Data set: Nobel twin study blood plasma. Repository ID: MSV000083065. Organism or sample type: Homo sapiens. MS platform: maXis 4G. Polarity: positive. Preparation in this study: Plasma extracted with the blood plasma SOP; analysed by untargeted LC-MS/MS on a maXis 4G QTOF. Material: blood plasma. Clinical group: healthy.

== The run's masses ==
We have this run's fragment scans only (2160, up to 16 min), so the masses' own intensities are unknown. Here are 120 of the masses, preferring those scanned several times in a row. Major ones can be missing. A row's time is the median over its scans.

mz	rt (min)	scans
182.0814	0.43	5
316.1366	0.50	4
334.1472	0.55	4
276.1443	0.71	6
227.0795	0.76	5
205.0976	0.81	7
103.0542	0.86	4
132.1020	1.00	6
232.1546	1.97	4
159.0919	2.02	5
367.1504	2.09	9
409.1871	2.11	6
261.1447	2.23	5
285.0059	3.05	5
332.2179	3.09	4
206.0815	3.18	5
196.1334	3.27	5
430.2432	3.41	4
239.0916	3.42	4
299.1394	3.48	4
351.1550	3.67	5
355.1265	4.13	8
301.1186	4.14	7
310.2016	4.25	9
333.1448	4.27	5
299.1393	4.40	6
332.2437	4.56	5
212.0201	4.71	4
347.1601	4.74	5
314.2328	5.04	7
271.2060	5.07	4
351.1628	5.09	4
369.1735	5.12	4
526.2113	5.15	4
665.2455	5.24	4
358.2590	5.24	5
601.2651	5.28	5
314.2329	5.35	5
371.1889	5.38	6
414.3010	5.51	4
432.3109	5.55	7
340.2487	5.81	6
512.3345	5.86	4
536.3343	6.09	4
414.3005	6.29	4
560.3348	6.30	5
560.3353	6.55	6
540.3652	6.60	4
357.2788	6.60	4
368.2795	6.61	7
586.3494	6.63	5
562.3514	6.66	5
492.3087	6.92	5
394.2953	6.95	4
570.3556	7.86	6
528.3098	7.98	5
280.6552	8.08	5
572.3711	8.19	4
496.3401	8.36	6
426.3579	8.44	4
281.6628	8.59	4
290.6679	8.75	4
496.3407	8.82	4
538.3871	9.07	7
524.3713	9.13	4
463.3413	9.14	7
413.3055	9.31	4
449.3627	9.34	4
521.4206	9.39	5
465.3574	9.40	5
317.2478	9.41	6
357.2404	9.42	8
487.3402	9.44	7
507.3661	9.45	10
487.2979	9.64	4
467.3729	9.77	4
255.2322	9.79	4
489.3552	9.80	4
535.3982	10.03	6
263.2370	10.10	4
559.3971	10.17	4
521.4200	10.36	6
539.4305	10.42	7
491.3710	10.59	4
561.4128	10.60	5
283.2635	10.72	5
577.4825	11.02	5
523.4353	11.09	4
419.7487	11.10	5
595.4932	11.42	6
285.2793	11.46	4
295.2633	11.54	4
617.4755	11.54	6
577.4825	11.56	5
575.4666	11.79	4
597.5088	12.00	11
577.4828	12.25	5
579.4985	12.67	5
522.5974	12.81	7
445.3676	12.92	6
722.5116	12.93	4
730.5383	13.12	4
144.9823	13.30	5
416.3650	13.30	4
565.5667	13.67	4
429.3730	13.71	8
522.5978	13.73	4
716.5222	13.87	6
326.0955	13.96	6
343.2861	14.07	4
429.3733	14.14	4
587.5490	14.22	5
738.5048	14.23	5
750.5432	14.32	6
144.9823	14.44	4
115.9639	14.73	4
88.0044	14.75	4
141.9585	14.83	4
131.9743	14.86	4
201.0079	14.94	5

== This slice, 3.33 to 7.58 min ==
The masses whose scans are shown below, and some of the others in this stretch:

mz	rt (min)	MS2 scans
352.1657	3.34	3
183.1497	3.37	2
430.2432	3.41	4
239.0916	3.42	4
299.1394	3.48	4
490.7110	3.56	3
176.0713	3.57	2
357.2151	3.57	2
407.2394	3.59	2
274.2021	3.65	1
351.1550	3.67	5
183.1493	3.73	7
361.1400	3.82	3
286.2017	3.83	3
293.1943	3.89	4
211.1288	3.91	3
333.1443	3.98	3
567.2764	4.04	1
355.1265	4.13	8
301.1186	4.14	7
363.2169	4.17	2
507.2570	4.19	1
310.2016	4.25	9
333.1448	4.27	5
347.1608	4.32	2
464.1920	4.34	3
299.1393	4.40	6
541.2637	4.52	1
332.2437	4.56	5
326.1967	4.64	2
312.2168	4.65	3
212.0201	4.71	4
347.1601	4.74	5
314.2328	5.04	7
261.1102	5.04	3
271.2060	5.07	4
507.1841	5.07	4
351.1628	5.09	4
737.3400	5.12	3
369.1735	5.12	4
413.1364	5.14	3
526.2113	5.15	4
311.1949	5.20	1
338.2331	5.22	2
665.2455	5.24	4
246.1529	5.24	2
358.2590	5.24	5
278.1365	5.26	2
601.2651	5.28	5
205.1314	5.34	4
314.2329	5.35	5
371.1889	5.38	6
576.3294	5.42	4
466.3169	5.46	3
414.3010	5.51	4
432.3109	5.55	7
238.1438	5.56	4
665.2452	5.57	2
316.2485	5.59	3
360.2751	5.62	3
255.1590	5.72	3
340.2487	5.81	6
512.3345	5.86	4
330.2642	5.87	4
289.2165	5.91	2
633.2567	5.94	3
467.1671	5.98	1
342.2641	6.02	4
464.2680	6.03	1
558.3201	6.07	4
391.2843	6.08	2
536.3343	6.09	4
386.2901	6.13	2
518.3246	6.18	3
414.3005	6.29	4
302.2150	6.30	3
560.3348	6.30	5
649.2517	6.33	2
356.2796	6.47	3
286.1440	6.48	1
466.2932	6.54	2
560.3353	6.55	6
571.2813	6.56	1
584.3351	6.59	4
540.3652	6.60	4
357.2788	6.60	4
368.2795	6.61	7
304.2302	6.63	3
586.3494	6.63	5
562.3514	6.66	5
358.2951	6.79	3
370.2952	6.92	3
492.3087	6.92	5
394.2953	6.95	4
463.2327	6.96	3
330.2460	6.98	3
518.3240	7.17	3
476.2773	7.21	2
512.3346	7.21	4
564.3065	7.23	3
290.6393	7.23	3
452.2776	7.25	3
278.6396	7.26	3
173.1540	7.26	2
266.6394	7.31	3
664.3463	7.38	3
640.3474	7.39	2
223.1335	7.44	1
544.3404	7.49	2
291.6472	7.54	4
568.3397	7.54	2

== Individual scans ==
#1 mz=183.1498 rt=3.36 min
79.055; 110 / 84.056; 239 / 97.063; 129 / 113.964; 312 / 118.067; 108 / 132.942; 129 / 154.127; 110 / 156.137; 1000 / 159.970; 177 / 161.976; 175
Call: Composition C10H19N2O+; not identified further. A better scan would help confirm this.

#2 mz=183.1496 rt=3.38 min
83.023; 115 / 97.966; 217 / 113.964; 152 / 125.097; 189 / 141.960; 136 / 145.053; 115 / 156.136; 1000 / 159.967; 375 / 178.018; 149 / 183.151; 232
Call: Composition C10H19N2O+; not identified further. A better scan would help confirm this. Some main peaks are unassigned, so the spectrum may be mixed.

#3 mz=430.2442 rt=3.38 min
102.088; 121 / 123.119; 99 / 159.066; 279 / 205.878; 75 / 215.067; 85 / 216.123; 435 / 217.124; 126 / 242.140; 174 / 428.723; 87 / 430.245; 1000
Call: Ion formula probably C21H36NO8+. A better scan would help confirm this.

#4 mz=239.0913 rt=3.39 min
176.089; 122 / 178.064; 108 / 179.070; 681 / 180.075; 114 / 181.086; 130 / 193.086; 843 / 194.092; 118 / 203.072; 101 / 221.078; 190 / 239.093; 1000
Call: C12H15O5+; most likely C12H14O5 as [M+H]+. No structure assigned. Confidence 0.74.
Possible structures for C12H14O5 [M+H]+ (probability): 3-(4-methoxyphenyl)pentanedioic acid, COc1ccc(C(CC(=O)O)CC(=O)O)cc1, p=0.14; Radicinol, CC=Cc1cc2c(c(=O)o1)C(O)C(O)C(C)O2, p=0.11; not listed, p=0.75
Fragment ions: 239.093 = C12H15O5+ precursor; 193.086 = C11H13O3+ (loss of CH2O2); 181.086 = C10H13O3+ (loss of C2H2O2); 179.070 = C10H11O3+ (loss of C2H4O2)

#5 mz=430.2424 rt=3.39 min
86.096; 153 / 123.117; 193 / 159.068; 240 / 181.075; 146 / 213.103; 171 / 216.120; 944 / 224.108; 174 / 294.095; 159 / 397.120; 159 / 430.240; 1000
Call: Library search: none. No formula scored well. Small ions: 123.117 C9H15+.

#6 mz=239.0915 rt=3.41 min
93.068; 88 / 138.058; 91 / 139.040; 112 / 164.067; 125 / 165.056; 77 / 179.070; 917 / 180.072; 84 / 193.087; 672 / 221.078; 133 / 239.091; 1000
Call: C12H15O5+; most likely C12H14O5 as [M+H]+. No structure assigned. A better scan would help confirm this. Confidence 0.91.
Possible structures for C12H14O5 [M+H]+ (probability): 3-carboxy-4-methyl-5-propylene-2-furanpropanoic acid, CC=Cc1oc(CCC(=O)O)c(C(=O)O)c1C, p=0.32; 3,4-dimethyl-5-carboxyethyl-2-furanacrylic acid, Cc1c(C=CC(=O)O)oc(CCC(=O)O)c1C, p=0.13; CC1=CC(=O)C(CC(=O)O)(CC(=O)O)C(C)=C1, p=0.03; CC1=CC=C(C)C(CC(=O)O)(CC(=O)O)C1=O, p=0.03; not listed, p=0.49
Fragment ions: 239.091 = C12H15O5+ precursor; 179.070 = C10H11O3+ (loss of C2H4O2)

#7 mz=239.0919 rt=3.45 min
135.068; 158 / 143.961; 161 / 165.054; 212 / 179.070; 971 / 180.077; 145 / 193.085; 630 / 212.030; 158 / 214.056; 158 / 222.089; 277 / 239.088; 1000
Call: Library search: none. No formula scored well. Neutral losses: C2H4O2 to 179.070.

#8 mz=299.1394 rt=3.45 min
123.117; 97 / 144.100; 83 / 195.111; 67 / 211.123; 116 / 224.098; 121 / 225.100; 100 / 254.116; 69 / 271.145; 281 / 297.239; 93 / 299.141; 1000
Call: Ion formula probably C17H19N2O3+.

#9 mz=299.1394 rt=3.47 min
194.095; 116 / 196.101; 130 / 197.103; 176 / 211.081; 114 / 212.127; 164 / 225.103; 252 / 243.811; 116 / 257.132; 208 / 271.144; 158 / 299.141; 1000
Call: Ion formula probably C17H19N2O3+.

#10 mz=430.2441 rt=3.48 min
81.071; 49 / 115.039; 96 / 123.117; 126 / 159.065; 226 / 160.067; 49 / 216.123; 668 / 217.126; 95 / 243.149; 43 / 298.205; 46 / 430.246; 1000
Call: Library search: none. No formula scored well. Small ions: 123.117 C9H15+, 115.039 C5H7O3+.

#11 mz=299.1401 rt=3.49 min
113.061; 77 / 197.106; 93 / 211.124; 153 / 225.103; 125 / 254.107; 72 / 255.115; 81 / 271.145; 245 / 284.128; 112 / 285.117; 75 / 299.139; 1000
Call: Ion formula probably C17H19N2O3+. A better scan would help confirm this.

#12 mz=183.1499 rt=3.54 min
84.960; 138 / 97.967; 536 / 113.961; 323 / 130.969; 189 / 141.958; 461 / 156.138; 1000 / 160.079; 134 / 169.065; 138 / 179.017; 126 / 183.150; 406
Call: Composition C10H19N2O+; not identified further. A better scan would help confirm this. Some main peaks are unassigned, so the spectrum may be mixed.

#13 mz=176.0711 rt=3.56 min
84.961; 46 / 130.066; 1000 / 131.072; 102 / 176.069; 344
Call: C10H10NO2+; most likely C10H9NO2 as [M+H]+. No structure assigned. A better scan would help confirm this. Confidence 0.90.
Fragment ions: 176.069 = C10H10NO2+ precursor; 130.066 = C9H8N+ (loss of CH2O2)

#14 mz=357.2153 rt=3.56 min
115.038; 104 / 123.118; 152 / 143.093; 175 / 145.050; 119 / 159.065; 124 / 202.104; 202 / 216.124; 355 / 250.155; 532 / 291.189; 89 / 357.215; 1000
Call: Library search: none. No formula scored well. Small ions: 145.050 C6H9O4+, 143.093 C5H11N4O+.

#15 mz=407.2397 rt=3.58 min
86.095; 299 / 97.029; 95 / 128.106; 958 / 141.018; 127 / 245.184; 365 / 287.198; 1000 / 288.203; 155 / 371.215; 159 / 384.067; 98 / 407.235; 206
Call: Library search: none. No formula scored well.

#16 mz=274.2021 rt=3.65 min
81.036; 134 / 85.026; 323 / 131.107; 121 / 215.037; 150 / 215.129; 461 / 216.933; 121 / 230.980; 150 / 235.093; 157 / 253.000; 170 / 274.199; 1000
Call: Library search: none. No formula scored well. Neutral losses: C3H9N to 215.129. Small ions: 131.107 C7H15O2+.

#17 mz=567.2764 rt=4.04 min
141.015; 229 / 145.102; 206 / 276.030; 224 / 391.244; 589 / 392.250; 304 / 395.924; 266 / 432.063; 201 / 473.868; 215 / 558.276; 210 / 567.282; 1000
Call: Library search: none. No formula scored well. Neutral losses: C6H8O6 to 391.244. Small ions: 145.102 C11H13+.

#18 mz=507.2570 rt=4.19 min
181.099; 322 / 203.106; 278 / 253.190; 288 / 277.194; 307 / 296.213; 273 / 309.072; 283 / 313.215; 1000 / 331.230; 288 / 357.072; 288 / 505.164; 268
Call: Ion formula probably C27H39O9+. A better scan would help confirm this. Some main peaks are unassigned, so the spectrum may be mixed.

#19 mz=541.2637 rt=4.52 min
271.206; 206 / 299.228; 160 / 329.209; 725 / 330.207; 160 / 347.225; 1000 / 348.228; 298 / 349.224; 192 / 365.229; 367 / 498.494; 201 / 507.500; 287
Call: Composition C27H41O11+; not identified further. A better scan would help confirm this.

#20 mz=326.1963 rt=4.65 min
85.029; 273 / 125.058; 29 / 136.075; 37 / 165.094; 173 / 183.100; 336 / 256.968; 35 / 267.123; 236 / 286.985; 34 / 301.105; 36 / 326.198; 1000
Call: Ion formula probably C17H28NO5+. A better scan would help confirm this.

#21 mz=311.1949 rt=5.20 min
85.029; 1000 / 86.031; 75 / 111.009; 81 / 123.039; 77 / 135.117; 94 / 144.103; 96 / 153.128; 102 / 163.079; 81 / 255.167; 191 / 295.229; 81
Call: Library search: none. No formula scored well. Small ions: 135.117 C10H15+, 85.029 C4H5O2+.

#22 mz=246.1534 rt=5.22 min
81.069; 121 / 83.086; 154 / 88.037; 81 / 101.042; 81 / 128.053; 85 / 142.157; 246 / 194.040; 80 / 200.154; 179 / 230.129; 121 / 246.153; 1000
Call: Ion formula probably C12H24NO2S+. A better scan would help confirm this.

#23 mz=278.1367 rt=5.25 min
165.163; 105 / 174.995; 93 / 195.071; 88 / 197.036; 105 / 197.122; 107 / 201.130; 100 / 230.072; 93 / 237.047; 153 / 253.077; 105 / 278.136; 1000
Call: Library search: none. No formula scored well.

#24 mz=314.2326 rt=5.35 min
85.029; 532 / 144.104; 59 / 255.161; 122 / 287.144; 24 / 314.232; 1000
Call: Composition C17H32NO4+; not identified further. A better scan would help confirm this. Confidence 0.94.
Fragment ions: 314.232 = C17H32NO4+ precursor; 85.029 = C4H5O2+

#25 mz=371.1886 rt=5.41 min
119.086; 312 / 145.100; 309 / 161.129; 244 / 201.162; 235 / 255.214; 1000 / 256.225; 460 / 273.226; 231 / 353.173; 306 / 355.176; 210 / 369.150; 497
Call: Composition C19H31O5S+; not identified further. Some main peaks are unassigned, so the spectrum may be mixed.

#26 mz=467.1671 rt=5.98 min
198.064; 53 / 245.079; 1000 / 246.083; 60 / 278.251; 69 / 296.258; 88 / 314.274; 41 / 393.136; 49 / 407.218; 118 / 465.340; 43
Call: Ion formula probably C24H28NaO8+. Confidence 0.73.
Fragment ions: 245.079 = C12H14NaO4+

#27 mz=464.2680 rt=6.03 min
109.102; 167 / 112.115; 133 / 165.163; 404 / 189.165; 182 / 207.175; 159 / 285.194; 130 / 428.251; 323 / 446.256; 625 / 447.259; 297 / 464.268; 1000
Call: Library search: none. No formula scored well. Small ions: 165.163 C12H21+, 109.102 C8H13+.

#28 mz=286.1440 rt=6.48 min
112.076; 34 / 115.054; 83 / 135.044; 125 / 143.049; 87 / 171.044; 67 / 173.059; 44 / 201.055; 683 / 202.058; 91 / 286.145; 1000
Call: Putatively Piperine (C17H19NO3, [M+H]+): O=C(C=CC=Cc1ccc2c(c1)OCO2)N1CCCCC1.
Fragment ions: 286.145 = C17H20NO3+ precursor; 201.055 = C12H9O3+ (*C(=O)C=CC=Cc1ccc2c(c1)OCO2); 173.059 = C11H9O2+ (*C=CC=Cc1ccc2c(c1)OCO2); 171.044 = C11H7O2+ (loss of C6H13NO); 143.049 = C10H7O+ (loss of C7H13NO2); 135.044 = C8H7O2+ (loss of C9H13NO); 115.054 = C9H7+ (loss of C8H13NO3); 112.076 = C6H10NO+ (*C(=O)N1CCCCC1)

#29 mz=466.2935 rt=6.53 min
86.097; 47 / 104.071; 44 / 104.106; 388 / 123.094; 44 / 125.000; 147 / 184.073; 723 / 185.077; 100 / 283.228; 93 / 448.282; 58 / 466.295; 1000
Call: lysophosphatidylcholine; LPC 14:1; C22H44NO7P; [M+H]+.
Fragment ions: 466.295 = C22H45NO7P+ precursor; 448.282 = C22H43NO6P+ (loss of H2O); 184.073 = C5H15NO4P+; 125.000 = C2H6O4P+; 104.106 = C5H14NO+; 104.071 = C4H10NO2+; 86.097 = C5H12N+

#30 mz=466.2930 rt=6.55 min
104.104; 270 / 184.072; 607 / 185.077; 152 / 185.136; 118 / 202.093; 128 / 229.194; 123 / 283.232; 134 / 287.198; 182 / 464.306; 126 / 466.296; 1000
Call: Ion formula probably C22H45NO7P+. A better scan would help confirm this.

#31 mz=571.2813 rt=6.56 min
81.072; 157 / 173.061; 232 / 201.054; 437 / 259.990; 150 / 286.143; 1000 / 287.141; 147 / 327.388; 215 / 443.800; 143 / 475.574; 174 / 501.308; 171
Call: Comes out with scan 28, and the two masses fit one molecule, C17H19NO3, as [M+H]+ there and [2M+H]+ here. That would make the ion C34H39N2O6+.

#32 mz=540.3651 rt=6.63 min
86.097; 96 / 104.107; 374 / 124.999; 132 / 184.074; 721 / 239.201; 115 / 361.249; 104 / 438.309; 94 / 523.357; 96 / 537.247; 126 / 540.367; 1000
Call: Composition C26H55NO8P+; not identified further. Confidence 0.91.
Possible structures for C26H54NO8P [M+H]+ (probability): CCCCCCCCCCCCCCCCCC(=O)OCC(COP(=O)([O-])OCC[N+](C)(C)C)OO, p=0.14; not listed, p=0.86
Fragment ions: 540.367 = C26H55NO8P+ precursor; 361.249 = C19H38O4P+ (loss of C7H17NO4); 239.201 = C15H27O2+; 184.074 = C5H15NO4P+; 124.999 = C2H6O4P+; 104.107 = C5H14NO+; 86.097 = C5H12N+

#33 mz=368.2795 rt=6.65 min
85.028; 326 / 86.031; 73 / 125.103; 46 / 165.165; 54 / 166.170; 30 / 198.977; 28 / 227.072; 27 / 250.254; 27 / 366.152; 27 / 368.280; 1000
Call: Composition C21H38NO4+; not identified further. Confidence 0.98.
Fragment ions: 368.280 = C21H38NO4+ precursor; 85.028 = C4H5O2+

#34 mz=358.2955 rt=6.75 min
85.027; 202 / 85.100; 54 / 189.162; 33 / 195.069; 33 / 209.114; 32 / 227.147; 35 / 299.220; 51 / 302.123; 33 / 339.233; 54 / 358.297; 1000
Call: [M+H]+ of CAR 13:0, C20H39NO4 (rule-based lipid annotation).
Fragment ions: 85.100 = C6H13+; 85.027 = C4H5O2+

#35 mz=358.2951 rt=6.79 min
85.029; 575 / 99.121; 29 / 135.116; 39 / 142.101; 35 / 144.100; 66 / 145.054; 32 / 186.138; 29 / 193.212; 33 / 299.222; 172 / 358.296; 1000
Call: Composition C20H40NO4+; not identified further. Confidence 0.93. Class: Fatty Acyls.
Fragment ions: 358.296 = C20H40NO4+ precursor; 299.222 = C17H31O4+ (loss of C3H9N); 135.116 = C10H15+; 85.029 = C4H5O2+

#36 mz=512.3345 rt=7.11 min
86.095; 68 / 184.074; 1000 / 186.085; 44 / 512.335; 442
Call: Composition C24H51NO8P+; not identified further. Confidence 0.92. Class: Glycerophospholipids.
Fragment ions: 512.335 = C24H51NO8P+ precursor; 184.074 = C5H15NO4P+

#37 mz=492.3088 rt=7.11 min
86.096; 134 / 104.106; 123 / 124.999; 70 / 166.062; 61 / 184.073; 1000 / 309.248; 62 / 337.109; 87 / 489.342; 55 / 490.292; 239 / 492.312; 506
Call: Fragments are those of a lysophosphatidylcholine. Mass fits LPC 16:2, C24H46NO7P, as [M+H]+.
Fragment ions: 492.312 = C24H47NO7P+ precursor; 184.073 = C5H15NO4P+; 166.062 = C5H13NO3P+; 86.096 = C5H12N+

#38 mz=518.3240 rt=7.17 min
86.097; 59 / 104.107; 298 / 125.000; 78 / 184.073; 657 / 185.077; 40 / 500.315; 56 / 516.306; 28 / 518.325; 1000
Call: LPC 18:3, C26H48NO7P, [M+H]+; lysophosphatidylcholine by its class-specific fragments.
Fragment ions: 518.325 = C26H49NO7P+ precursor; 500.315 = C26H47NO6P+ (loss of H2O); 184.073 = C5H15NO4P+; 125.000 = C2H6O4P+; 104.107 = C5H14NO+; 86.097 = C5H12N+

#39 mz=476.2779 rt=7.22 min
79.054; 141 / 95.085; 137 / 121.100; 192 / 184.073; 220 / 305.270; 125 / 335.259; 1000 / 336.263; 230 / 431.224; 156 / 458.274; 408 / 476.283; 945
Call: Level 4: C23H43NO7P+.
Fragment ions: 335.259 = C21H35O3+ (loss of C2H8NO4P); 184.073 = C5H15NO4P+; 121.100 = C9H13+; 95.085 = C7H11+; 79.054 = C6H7+

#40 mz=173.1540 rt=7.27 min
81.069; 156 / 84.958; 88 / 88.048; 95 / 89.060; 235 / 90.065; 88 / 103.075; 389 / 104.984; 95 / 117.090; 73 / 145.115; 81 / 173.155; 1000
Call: C10H21O2+; most likely C10H20O2 as [M+H]+. No structure assigned. Confidence 0.92.
Fragment ions: 173.155 = C10H21O2+ precursor; 103.075 = C5H11O2+ (loss of C5H10); 81.069 = C6H9+

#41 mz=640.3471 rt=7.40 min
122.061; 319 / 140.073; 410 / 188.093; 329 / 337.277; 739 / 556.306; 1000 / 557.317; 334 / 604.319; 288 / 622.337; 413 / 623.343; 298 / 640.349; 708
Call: Ion formula probably C29H55NO12P+. A better scan would help confirm this.

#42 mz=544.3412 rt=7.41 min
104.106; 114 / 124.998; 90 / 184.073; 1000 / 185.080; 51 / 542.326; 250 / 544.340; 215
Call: [M+H]+ of LPC 20:4, C28H50NO7P (rule-based lipid annotation).
Fragment ions: 544.340 = C28H51NO7P+ precursor; 184.073 = C5H15NO4P+

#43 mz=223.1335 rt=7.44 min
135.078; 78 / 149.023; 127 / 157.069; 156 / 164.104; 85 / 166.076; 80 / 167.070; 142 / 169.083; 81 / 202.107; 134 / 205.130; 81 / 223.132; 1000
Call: Composition C13H19O3+; not identified further. A better scan would help confirm this.

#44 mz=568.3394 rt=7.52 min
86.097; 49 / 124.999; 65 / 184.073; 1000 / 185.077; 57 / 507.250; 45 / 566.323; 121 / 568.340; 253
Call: Composition C30H51NO7P+; not identified further. Confidence 0.99. Class: Glycerophospholipids.
Fragment ions: 568.340 = C30H51NO7P+ precursor; 184.073 = C5H15NO4P+; 124.999 = C2H6O4P+; 86.097 = C5H12N+

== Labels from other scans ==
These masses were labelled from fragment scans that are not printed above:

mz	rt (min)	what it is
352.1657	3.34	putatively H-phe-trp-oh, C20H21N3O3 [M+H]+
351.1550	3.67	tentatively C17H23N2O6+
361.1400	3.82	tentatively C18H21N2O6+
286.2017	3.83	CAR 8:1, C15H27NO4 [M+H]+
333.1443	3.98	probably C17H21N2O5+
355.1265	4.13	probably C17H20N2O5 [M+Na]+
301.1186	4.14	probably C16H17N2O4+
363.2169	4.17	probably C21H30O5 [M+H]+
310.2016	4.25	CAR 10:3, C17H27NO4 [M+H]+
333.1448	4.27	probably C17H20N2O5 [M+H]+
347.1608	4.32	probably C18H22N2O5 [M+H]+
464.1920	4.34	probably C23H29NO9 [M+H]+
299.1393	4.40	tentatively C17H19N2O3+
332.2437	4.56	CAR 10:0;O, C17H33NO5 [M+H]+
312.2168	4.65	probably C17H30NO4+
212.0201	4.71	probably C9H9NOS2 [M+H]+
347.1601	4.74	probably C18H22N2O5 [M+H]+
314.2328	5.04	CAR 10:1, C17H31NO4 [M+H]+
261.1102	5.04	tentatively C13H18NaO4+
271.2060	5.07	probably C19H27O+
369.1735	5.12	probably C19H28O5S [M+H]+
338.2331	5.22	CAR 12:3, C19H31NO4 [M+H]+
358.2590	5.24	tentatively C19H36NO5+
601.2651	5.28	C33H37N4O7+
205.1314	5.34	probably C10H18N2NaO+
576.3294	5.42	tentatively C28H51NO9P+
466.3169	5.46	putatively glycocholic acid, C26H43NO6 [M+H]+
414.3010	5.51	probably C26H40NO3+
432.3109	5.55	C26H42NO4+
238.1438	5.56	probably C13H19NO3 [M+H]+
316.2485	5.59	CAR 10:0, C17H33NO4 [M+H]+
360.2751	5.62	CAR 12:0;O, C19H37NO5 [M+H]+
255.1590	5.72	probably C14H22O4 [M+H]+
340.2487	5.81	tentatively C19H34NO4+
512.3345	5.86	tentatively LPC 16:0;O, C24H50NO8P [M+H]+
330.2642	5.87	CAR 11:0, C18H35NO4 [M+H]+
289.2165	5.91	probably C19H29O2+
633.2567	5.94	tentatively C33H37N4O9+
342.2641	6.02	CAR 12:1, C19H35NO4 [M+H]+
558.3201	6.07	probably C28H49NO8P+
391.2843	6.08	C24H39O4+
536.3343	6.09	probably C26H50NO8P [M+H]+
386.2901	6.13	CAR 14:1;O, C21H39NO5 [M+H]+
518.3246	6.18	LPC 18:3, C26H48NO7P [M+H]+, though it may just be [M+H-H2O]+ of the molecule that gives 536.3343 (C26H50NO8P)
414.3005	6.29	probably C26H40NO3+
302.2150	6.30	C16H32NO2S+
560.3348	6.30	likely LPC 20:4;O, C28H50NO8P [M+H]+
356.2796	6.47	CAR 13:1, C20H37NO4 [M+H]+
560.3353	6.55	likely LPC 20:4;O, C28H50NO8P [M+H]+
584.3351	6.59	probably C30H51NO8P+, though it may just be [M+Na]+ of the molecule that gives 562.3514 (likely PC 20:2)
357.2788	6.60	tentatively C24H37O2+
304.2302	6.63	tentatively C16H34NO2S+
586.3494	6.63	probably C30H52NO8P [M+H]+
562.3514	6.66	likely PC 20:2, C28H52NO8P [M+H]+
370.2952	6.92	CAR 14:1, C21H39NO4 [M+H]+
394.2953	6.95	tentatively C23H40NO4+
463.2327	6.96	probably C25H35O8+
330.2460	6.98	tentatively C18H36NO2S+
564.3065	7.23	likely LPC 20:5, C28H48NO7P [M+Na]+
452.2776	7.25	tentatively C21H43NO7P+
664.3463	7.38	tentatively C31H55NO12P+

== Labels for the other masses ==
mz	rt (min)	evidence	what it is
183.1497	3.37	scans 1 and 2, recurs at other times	probably C10H19N2O+ (perhaps background, or a peak's tail)
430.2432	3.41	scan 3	tentatively C21H36NO8+
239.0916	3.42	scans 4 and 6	probably C12H14O5 [M+H]+
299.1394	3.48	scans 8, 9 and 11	tentatively C17H19N2O3+
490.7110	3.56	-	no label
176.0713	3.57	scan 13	probably C10H9NO2 [M+H]+
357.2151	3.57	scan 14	no label
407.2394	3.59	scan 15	no label
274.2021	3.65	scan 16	no label
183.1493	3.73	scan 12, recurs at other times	probably C10H19N2O+ (the spectrum may be mixed) (perhaps background, or a peak's tail)
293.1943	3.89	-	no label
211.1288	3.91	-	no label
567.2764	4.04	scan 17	no label
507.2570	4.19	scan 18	tentatively C27H39O9+ (the spectrum may be mixed)
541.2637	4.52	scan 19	probably C27H41O11+
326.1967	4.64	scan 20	tentatively C17H28NO5+
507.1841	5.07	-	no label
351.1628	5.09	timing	probably [M+H-H2O]+ of the molecule that gives 369.1735 (C19H28O5S)
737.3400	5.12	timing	probably [2M+H]+ of the molecule that gives 369.1735 (C19H28O5S)
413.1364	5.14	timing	probably [M+2Na-H]+ of the molecule that gives 369.1735 (C19H28O5S)
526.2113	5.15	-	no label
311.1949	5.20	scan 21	no label
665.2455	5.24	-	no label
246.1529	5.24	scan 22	tentatively C12H24NO2S+
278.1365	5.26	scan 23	no label
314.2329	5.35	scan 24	probably C17H32NO4+
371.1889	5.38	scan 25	probably C19H31O5S+ (the spectrum may be mixed)
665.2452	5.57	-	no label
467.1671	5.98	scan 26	tentatively C24H28NaO8+
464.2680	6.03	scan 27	no label
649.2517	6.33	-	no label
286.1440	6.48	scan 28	putatively Piperine, C17H19NO3 [M+H]+
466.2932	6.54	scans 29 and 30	LPC 14:1, C22H44NO7P [M+H]+
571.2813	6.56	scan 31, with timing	probably [2M+H]+ of the molecule that gives 286.1440 (putatively Piperine)
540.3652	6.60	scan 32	C26H55NO8P+
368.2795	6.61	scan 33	C21H38NO4+
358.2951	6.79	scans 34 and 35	CAR 13:0, C20H39NO4 [M+H]+
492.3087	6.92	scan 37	LPC 16:2, C24H46NO7P [M+H]+
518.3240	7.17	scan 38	LPC 18:3, C26H48NO7P [M+H]+
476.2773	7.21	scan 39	C23H43NO7P+
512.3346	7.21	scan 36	C24H51NO8P+
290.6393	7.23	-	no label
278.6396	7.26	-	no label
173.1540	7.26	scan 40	probably C10H20O2 [M+H]+
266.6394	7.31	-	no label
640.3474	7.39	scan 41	tentatively C29H55NO12P+
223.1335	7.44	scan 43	probably C13H19O3+
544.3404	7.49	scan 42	LPC 20:4, C28H50NO7P [M+H]+
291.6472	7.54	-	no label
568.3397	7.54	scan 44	C30H51NO7P+

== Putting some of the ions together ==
- At 5.12 min, 4 masses probably come from one molecule, C19H28O5S: 369.1735 [M+H]+, 351.1628 [M+H-H2O]+, 413.1364 [M+2Na-H]+ and 737.3400 [2M+H]+.
- At 6.48 min, 2 masses probably come from one molecule, putatively Piperine (C17H19NO3): 286.1440 [M+H]+ and 571.2813 [2M+H]+.